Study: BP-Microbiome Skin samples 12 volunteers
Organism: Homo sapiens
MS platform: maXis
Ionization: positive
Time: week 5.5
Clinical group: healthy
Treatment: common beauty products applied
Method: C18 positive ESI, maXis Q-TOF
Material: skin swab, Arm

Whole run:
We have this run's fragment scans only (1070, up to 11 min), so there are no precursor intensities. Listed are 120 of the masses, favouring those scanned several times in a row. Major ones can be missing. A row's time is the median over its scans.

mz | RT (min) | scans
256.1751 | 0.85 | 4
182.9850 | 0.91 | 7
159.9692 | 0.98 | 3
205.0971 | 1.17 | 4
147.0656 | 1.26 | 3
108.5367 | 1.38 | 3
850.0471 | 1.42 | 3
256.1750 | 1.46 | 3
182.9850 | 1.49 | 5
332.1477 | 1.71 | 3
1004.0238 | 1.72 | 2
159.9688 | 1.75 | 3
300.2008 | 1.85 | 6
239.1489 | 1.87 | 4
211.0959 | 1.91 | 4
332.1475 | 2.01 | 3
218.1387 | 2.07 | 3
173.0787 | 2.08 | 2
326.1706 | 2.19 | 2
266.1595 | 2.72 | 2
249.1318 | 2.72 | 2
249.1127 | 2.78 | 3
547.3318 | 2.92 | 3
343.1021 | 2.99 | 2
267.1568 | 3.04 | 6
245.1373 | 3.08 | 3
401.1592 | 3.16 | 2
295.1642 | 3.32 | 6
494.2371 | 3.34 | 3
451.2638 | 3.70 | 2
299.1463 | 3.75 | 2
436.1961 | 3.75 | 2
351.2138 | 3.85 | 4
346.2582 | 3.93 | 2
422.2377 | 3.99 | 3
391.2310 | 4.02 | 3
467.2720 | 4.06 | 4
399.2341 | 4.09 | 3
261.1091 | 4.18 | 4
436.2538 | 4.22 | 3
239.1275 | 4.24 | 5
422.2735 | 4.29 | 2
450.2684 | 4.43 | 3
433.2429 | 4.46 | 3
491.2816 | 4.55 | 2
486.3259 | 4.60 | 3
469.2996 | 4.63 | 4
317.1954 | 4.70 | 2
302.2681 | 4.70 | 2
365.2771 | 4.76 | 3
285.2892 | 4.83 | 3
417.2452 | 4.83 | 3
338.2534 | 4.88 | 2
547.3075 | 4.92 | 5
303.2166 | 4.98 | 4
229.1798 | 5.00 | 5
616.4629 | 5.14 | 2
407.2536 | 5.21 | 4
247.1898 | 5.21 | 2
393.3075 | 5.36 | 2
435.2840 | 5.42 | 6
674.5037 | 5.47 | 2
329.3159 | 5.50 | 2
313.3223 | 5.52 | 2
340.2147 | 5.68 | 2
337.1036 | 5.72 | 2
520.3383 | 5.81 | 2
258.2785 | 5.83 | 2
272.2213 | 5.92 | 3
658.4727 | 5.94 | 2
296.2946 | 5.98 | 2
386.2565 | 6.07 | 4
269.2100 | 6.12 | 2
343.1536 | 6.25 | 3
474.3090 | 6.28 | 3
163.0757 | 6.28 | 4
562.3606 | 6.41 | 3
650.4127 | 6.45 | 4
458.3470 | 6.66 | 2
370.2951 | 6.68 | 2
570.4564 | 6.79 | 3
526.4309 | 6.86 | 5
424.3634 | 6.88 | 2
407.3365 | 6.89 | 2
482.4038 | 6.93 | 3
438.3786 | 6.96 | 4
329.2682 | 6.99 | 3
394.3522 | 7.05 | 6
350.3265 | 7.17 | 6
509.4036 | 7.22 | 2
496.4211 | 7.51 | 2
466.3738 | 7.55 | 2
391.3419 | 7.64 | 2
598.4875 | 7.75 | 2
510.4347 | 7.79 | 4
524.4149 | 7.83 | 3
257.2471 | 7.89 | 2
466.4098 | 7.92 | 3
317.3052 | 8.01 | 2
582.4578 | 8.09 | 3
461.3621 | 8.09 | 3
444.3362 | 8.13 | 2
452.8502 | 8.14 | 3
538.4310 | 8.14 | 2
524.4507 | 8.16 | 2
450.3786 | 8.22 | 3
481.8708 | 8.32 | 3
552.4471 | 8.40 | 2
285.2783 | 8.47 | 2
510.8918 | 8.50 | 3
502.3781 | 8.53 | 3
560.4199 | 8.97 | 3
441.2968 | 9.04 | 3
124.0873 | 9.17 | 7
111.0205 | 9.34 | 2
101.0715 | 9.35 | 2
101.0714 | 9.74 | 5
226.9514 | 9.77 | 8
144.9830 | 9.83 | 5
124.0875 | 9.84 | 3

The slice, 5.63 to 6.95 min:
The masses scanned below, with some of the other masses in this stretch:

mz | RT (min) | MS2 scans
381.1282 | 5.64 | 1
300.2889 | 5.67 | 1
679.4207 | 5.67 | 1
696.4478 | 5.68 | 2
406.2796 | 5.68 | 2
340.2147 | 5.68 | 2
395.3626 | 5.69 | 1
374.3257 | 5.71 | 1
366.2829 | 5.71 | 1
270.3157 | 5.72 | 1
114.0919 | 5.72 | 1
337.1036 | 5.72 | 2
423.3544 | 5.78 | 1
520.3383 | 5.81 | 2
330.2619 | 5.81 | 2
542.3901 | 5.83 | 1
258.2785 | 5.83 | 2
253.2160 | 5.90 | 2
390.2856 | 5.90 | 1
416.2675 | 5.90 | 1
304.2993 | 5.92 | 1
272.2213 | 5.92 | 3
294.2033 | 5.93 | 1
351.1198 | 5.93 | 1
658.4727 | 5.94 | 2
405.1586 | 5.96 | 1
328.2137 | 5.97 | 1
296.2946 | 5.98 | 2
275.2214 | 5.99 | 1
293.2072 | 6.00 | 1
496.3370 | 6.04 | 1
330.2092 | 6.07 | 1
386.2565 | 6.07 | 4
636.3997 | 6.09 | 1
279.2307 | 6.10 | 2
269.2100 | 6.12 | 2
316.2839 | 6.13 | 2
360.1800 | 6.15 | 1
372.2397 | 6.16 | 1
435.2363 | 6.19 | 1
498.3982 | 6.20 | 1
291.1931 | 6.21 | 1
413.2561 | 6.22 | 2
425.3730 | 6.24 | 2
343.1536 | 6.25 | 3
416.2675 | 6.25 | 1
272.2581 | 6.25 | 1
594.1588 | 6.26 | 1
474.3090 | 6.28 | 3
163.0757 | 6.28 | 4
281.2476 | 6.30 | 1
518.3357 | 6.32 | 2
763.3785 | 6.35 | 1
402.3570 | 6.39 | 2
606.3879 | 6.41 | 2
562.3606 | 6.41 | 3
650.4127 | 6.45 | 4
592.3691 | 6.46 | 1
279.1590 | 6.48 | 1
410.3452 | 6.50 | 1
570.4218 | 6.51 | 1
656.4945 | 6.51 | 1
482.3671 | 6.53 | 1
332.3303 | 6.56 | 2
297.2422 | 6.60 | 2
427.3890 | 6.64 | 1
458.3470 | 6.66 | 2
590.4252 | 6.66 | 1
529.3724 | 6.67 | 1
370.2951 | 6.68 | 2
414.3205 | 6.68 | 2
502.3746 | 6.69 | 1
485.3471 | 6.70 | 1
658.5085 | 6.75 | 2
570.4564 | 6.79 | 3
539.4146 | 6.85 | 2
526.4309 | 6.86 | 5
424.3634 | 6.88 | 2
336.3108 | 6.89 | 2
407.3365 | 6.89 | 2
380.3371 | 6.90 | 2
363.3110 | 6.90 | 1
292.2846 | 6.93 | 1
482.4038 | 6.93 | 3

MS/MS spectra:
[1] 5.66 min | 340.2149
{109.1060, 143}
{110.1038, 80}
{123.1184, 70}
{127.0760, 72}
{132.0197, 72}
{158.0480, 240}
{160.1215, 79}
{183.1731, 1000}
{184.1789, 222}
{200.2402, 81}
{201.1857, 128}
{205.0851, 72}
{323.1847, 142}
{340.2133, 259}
Best ion formula, uncertain: C15H34NO5S+. Another ion of the same compound would help confirm this.
Peak assignments:
127.0760 C7H11O2+
183.1731 C12H23O+
201.1857 C12H25O2+
340.2133 precursor

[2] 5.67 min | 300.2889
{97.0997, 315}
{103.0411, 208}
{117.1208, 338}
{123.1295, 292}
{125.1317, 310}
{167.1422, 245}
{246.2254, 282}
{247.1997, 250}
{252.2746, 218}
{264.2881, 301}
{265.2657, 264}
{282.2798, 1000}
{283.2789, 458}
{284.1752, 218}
Composition C18H38NO2+; not identified further. Much of the strong signal is not assigned to this ion.

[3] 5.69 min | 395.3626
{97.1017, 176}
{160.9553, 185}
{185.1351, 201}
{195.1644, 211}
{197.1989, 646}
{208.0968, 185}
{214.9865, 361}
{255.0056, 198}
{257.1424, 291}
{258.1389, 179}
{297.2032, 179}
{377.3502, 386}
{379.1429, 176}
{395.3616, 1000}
Precursor loses H2O to 377.3502. Small ions: 97.1017 C7H13+. No formula scored well. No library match.

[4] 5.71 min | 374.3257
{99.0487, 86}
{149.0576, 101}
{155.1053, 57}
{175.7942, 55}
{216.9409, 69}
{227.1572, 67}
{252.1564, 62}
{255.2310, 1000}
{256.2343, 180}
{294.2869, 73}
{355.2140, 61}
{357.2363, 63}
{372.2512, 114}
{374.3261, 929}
Best ion formula, uncertain: C21H44NO4+. This scan alone may not settle the call.
Peak assignments:
155.1053 C9H15O2+
255.2310 C16H31O2+
374.3261 precursor

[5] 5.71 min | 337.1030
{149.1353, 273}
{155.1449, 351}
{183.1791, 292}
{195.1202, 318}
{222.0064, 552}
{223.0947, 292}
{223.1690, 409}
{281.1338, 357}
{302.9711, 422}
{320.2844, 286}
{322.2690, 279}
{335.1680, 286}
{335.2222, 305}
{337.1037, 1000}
Best ion formula, uncertain: C18H18NaO5+. Another ion of the same compound would help confirm this. Much of the strong signal is not assigned to this ion.

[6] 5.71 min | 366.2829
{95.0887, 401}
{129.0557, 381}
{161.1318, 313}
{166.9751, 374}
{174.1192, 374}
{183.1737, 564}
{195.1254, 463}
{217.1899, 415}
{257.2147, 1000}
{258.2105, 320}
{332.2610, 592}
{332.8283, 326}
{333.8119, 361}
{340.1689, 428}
No formula scored well. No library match.

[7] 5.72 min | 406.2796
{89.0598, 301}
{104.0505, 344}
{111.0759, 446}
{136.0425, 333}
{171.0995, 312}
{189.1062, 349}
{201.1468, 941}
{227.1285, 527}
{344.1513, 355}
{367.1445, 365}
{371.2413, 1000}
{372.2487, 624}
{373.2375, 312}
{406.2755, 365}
Composition C20H40NO7+; not identified further. This scan alone may not settle the call. Much of the strong signal is not assigned to this ion.

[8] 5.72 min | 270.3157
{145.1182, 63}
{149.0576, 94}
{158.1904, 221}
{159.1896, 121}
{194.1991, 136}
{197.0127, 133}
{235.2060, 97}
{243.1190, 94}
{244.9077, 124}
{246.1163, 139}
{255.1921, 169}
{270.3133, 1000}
Best ion formula, uncertain: C18H40N+.

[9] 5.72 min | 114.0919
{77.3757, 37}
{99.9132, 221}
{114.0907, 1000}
Composition C6H12NO+; not identified further. This scan alone may not settle the call.

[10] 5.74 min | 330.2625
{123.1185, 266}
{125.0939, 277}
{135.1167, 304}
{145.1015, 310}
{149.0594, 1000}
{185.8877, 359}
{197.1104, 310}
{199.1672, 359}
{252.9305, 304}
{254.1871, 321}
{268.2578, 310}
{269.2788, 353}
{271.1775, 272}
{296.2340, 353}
Best ion formula, uncertain: C18H36NO4+. This scan alone may not settle the call. Much of the strong signal is not assigned to this ion.

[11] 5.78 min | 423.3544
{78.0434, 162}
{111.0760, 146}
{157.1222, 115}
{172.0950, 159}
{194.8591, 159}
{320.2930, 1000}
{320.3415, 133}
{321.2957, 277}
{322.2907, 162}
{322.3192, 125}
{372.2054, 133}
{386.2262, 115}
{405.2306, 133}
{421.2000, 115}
Composition C25H47N2O3+; not identified further. This scan alone may not settle the call.

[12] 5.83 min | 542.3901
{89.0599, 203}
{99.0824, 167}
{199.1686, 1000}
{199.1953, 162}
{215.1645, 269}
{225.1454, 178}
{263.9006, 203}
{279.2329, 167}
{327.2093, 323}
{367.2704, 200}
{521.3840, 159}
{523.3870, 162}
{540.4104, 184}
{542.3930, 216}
Best ion formula, uncertain: C26H56NO10+. The call may need more than this one scan.

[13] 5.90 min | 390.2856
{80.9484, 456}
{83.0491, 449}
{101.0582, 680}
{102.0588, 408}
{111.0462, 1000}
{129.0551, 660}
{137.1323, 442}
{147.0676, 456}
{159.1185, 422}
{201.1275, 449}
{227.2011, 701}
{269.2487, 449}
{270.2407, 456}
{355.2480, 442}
Best ion formula, uncertain: C20H40NO6+. Another ion of the same compound would help confirm this.

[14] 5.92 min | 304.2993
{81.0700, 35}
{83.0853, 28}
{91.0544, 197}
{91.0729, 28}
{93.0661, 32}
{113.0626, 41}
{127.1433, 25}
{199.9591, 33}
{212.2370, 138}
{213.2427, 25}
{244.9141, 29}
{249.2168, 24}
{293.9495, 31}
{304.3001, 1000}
Composition C21H38N+; not identified further.
Peak assignments:
81.0700 C6H9+
83.0853 C6H11+
91.0544 C7H7+
212.2370 C14H30N+ loss of C7H8
304.3001 precursor

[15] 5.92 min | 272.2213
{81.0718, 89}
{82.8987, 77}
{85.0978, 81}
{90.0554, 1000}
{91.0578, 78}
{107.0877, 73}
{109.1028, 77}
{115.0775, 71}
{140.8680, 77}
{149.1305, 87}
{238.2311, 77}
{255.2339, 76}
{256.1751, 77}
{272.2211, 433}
C15H30NO3+; most likely C15H29NO3 as [M+H]+. No structure assigned.
Peak assignments:
90.0554 C3H8NO2+
272.2211 precursor

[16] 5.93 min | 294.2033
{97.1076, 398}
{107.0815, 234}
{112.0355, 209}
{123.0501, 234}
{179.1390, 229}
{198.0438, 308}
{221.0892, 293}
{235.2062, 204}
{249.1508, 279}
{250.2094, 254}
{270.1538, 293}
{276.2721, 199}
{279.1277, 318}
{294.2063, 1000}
Comes out with scan 15, and the two masses fit one molecule, C15H29NO3, as [M+H]+ there and [M+Na]+ here. The ion is then C15H29NNaO3+.

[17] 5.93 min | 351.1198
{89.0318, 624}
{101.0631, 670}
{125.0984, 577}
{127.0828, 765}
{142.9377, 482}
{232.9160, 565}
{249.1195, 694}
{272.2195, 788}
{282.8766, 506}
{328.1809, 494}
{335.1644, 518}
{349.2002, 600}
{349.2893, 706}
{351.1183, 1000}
Best ion formula, uncertain: C19H20NaO5+. Another ion of the same compound would help confirm this. Much of the strong signal is not assigned to this ion.

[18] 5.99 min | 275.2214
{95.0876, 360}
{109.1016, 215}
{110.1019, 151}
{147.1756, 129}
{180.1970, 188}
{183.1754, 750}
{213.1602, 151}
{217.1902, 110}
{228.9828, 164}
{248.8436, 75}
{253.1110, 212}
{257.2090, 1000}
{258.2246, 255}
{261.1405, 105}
Lipid MG 12:0 (C15H30O4, [M+H]+); chains and positions are not fixed.
Peak assignments:
109.1016 C8H13+
183.1754 C12H23O+ loss of C3H8O3
257.2090 C15H29O3+ loss of H2O

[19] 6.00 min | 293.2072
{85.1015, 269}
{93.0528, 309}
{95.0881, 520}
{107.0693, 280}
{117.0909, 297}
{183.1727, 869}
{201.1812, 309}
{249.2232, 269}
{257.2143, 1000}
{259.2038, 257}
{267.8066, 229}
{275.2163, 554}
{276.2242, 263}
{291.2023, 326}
Small ions: 107.0693 C4H11O3+, 85.1015 C6H13+. No formula scored well. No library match.

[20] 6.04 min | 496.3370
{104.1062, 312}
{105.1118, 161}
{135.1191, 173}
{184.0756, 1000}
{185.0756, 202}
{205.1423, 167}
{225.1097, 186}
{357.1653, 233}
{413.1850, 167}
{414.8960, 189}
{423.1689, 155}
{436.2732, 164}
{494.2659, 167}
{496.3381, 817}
Best ion formula, uncertain: C24H51NO7P+.

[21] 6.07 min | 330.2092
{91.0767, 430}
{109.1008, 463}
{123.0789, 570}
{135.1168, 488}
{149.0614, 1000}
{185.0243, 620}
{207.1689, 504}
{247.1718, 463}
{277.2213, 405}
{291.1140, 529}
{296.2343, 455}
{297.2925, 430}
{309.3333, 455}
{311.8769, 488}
Small ions: 135.1168 C10H15+, 91.0767 C4H11O2+. No formula scored well. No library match.

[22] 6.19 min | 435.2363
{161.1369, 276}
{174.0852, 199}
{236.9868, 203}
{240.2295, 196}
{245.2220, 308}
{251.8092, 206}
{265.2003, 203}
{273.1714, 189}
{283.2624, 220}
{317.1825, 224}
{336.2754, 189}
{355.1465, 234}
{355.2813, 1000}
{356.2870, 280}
Best ion formula, uncertain: C19H40NaO7S+. This scan alone may not settle the call.

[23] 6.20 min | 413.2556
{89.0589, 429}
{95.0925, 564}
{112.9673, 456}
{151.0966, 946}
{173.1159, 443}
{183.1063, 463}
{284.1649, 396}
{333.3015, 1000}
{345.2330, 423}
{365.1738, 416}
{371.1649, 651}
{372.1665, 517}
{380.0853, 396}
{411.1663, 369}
Best ion formula, uncertain: C19H41O7S+. This scan alone may not settle the call. Much of the strong signal is not assigned to this ion.

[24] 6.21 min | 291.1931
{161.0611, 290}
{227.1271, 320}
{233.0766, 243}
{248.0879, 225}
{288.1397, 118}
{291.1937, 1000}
Best ion formula, uncertain: C16H28NaO3+. Another ion of the same compound would help confirm this. Much of the strong signal is not assigned to this ion.

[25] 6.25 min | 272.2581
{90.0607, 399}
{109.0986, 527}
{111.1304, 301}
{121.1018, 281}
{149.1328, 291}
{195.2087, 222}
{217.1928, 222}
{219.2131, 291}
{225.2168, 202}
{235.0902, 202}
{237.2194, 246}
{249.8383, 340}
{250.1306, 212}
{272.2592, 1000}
Best ion formula, uncertain: C16H34NO2+. Another ion of the same compound would help confirm this. Much of the strong signal is not assigned to this ion.

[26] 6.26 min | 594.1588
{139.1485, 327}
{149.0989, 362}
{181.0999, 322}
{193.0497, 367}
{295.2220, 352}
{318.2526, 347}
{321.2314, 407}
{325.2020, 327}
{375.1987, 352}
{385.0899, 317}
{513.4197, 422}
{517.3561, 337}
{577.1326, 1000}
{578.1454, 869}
Precursor loses NH3 to 577.1326. Small ions: 139.1485 C10H19+. No formula scored well. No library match.

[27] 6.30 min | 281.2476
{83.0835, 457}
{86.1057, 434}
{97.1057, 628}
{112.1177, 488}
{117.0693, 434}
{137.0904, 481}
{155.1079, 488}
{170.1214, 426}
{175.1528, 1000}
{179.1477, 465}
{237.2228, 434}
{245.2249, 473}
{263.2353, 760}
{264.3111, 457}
Best ion formula, uncertain: C18H33O2+. Much of the strong signal is not assigned to this ion.

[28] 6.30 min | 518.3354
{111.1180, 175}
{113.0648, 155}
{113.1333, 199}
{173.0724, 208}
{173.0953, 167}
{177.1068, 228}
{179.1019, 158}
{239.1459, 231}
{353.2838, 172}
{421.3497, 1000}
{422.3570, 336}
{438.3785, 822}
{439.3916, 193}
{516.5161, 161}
Precursor loses SO3 to 438.3785. Small ions: 113.1333 C8H17+, 111.1180 C8H15+. No formula scored well. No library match.

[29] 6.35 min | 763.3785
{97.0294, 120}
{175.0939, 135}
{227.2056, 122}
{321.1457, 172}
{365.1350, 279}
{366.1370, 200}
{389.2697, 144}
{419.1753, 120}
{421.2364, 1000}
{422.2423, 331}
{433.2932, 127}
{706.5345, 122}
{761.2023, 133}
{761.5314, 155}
Small ions: 97.0294 C5H5O2+. No formula scored well. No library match.

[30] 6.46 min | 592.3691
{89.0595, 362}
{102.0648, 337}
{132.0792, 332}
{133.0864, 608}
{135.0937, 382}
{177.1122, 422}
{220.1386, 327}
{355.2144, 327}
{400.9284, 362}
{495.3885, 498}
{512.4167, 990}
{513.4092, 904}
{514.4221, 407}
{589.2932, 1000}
Best ion formula, uncertain: C26H58NO11S+. This scan alone may not settle the call.

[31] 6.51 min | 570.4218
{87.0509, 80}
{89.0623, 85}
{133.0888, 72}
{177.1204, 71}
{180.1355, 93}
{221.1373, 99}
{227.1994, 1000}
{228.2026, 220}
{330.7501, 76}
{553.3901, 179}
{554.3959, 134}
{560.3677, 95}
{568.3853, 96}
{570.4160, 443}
[M+NH4]+ of C28H56O10; probably CCCCCCCCCCCC(=O)OCCOCCOCCOCCOCCOCCOCCOCCO or a near isomer.
Peak assignments:
221.1373 C10H21O5+
227.1994 C14H27O2+
553.3901 C28H57O10+ loss of NH3
570.4160 precursor

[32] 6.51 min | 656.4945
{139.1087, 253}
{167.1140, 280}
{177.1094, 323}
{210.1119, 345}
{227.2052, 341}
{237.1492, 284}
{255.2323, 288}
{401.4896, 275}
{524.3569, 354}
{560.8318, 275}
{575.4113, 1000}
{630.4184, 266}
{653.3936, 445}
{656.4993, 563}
No formula scored well. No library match.

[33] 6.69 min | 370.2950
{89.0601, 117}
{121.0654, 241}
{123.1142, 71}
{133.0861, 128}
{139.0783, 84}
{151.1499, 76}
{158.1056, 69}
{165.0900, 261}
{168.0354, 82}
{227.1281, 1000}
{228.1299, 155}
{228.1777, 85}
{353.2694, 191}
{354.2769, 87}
Composition C21H40NO4+; not identified further.
Peak assignments:
121.0654 C8H9O+
165.0900 C10H13O2+
227.1281 C12H19O4+
353.2694 C21H37O4+ loss of NH3

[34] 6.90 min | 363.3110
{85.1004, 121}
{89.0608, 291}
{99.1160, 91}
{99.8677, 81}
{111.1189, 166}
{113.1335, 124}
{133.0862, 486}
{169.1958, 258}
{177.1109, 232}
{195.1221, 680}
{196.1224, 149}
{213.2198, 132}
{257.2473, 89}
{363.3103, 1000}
Composition C20H43O5+; not identified further. Class: Organooxygen compounds.
Peak assignments:
85.1004 C6H13+
99.1160 C7H15+
113.1335 C8H17+
169.1958 C12H25+
195.1221 C8H19O5+
213.2198 C14H29O+
257.2473 C16H33O2+
363.3103 precursor

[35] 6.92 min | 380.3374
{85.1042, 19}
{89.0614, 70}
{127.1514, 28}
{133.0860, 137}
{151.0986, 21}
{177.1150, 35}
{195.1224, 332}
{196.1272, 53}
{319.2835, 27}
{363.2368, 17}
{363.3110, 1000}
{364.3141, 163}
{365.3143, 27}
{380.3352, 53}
[M+NH4]+ of C20H42O5; probably 3,6,9,12-Tetraoxatetracosan-1-ol, CCCCCCCCCCCCOCCOCCOCCOCCO or a near isomer. Class: Organooxygen compounds.
Peak assignments:
195.1224 C8H19O5+
363.3110 C20H43O5+ loss of NH3
380.3352 precursor

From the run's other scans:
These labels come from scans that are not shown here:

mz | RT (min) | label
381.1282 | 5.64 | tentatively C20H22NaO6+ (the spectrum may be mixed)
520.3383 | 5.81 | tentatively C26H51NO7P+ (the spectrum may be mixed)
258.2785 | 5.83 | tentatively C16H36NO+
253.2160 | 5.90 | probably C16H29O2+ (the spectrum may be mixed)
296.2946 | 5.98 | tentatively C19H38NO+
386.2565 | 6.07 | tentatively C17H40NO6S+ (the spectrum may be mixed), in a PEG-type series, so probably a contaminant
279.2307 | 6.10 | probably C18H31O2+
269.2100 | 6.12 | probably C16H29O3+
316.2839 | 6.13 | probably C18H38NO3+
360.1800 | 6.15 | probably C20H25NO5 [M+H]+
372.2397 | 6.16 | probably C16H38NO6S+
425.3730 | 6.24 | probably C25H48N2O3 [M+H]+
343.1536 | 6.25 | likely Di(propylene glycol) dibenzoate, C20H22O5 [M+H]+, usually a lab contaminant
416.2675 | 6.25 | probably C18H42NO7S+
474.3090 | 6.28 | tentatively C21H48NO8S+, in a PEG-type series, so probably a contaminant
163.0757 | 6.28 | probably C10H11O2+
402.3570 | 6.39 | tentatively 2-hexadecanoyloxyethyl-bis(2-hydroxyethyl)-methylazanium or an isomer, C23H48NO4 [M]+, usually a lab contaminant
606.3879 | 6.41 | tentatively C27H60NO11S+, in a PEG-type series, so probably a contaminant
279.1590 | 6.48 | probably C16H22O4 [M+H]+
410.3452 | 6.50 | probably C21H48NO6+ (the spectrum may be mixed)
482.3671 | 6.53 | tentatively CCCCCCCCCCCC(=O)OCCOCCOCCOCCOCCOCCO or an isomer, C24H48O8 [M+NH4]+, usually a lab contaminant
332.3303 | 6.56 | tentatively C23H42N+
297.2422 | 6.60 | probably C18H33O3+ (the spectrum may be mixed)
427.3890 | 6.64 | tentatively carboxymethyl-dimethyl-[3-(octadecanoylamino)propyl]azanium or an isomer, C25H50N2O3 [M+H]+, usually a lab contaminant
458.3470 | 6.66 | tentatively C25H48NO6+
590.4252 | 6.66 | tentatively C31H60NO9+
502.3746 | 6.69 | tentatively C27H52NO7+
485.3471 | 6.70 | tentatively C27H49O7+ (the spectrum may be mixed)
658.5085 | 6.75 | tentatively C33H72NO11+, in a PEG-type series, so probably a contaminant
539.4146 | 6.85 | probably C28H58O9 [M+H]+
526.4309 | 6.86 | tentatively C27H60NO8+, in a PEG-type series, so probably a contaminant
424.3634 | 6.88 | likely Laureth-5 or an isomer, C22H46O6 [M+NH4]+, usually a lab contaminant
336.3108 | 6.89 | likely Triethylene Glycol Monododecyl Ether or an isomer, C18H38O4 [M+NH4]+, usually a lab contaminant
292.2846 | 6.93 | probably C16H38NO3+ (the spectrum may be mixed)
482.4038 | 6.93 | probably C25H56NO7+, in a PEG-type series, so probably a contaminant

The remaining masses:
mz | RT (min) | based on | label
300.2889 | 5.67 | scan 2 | probably C18H38NO2+ (the spectrum may be mixed)
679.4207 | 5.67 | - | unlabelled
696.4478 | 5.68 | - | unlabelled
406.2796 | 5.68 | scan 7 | probably C20H40NO7+ (the spectrum may be mixed)
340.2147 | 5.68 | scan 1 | tentatively C15H34NO5S+
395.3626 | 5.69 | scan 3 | unlabelled
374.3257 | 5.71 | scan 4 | tentatively C21H44NO4+
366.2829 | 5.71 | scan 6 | unlabelled
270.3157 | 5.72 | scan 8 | tentatively C18H40N+
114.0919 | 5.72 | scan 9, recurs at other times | probably C6H12NO+ (perhaps background, or a peak's tail)
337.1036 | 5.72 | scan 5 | tentatively C18H18NaO5+ (the spectrum may be mixed)
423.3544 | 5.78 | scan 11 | probably C25H47N2O3+
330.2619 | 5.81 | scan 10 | tentatively C18H36NO4+ (the spectrum may be mixed)
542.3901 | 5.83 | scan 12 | tentatively C26H56NO10+
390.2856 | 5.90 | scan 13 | tentatively C20H40NO6+
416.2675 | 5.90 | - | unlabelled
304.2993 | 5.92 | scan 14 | C21H38N+
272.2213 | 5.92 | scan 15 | probably C15H29NO3 [M+H]+
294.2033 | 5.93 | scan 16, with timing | probably [M+Na]+ of the molecule that gives 272.2213 (C15H29NO3)
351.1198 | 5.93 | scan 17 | tentatively C19H20NaO5+ (the spectrum may be mixed)
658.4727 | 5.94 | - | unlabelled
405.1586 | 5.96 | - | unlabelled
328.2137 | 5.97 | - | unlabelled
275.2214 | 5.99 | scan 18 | MG 12:0, C15H30O4 [M+H]+
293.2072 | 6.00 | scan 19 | unlabelled
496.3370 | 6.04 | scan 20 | tentatively C24H51NO7P+
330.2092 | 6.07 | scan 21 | unlabelled
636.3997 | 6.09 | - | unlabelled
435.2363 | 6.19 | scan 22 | tentatively C19H40NaO7S+
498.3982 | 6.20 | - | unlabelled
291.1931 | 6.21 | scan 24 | tentatively C16H28NaO3+ (the spectrum may be mixed)
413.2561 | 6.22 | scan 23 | tentatively C19H41O7S+ (the spectrum may be mixed)
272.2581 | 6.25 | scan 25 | tentatively C16H34NO2+ (the spectrum may be mixed)
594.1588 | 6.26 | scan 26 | unlabelled
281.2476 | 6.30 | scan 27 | tentatively C18H33O2+ (the spectrum may be mixed)
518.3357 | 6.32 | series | likely an ethoxylated polymer, in a series with steps of C2H4O
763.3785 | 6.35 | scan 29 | unlabelled
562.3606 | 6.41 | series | likely an ethoxylated polymer, in a series with steps of C2H4O
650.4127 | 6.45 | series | likely an ethoxylated polymer, in a series with steps of C2H4O
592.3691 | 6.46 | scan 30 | tentatively C26H58NO11S+
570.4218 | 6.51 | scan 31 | likely CCCCCCCCCCCC(=O)OCCOCCOCCOCCOCCOCCOCCOCCO or an isomer, C28H56O10 [M+NH4]+, usually a lab contaminant
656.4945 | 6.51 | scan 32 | unlabelled
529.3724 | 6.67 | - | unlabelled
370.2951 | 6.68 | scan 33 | C21H40NO4+
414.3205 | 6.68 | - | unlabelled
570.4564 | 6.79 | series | likely an ethoxylated polymer, in a series with steps of C2H4O
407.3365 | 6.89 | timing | probably [M+H]+ of the molecule that gives 424.3634 (likely Laureth-5 or an isomer), usually a lab contaminant
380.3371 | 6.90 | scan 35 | likely 3,6,9,12-Tetraoxatetracosan-1-ol or an isomer, C20H42O5 [M+NH4]+, usually a lab contaminant
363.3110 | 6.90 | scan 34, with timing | probably [M+H]+ of the molecule that gives 380.3371 (likely 3,6,9,12-Tetraoxatetracosan-1-ol or an isomer), usually a lab contaminant

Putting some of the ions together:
- At 5.92 min, 2 masses probably come from one molecule, C15H29NO3: 272.2213 [M+H]+ and 294.2033 [M+Na]+.
- At 6.88 min, 2 masses probably come from one molecule, likely Laureth-5 or an isomer (C22H46O6), usually a lab contaminant: 424.3634 [M+NH4]+ and 407.3365 [M+H]+.
- At 6.90 min, 2 masses probably come from one molecule, likely 3,6,9,12-Tetraoxatetracosan-1-ol or an isomer (C20H42O5), usually a lab contaminant: 380.3371 [M+NH4]+ and 363.3110 [M+H]+.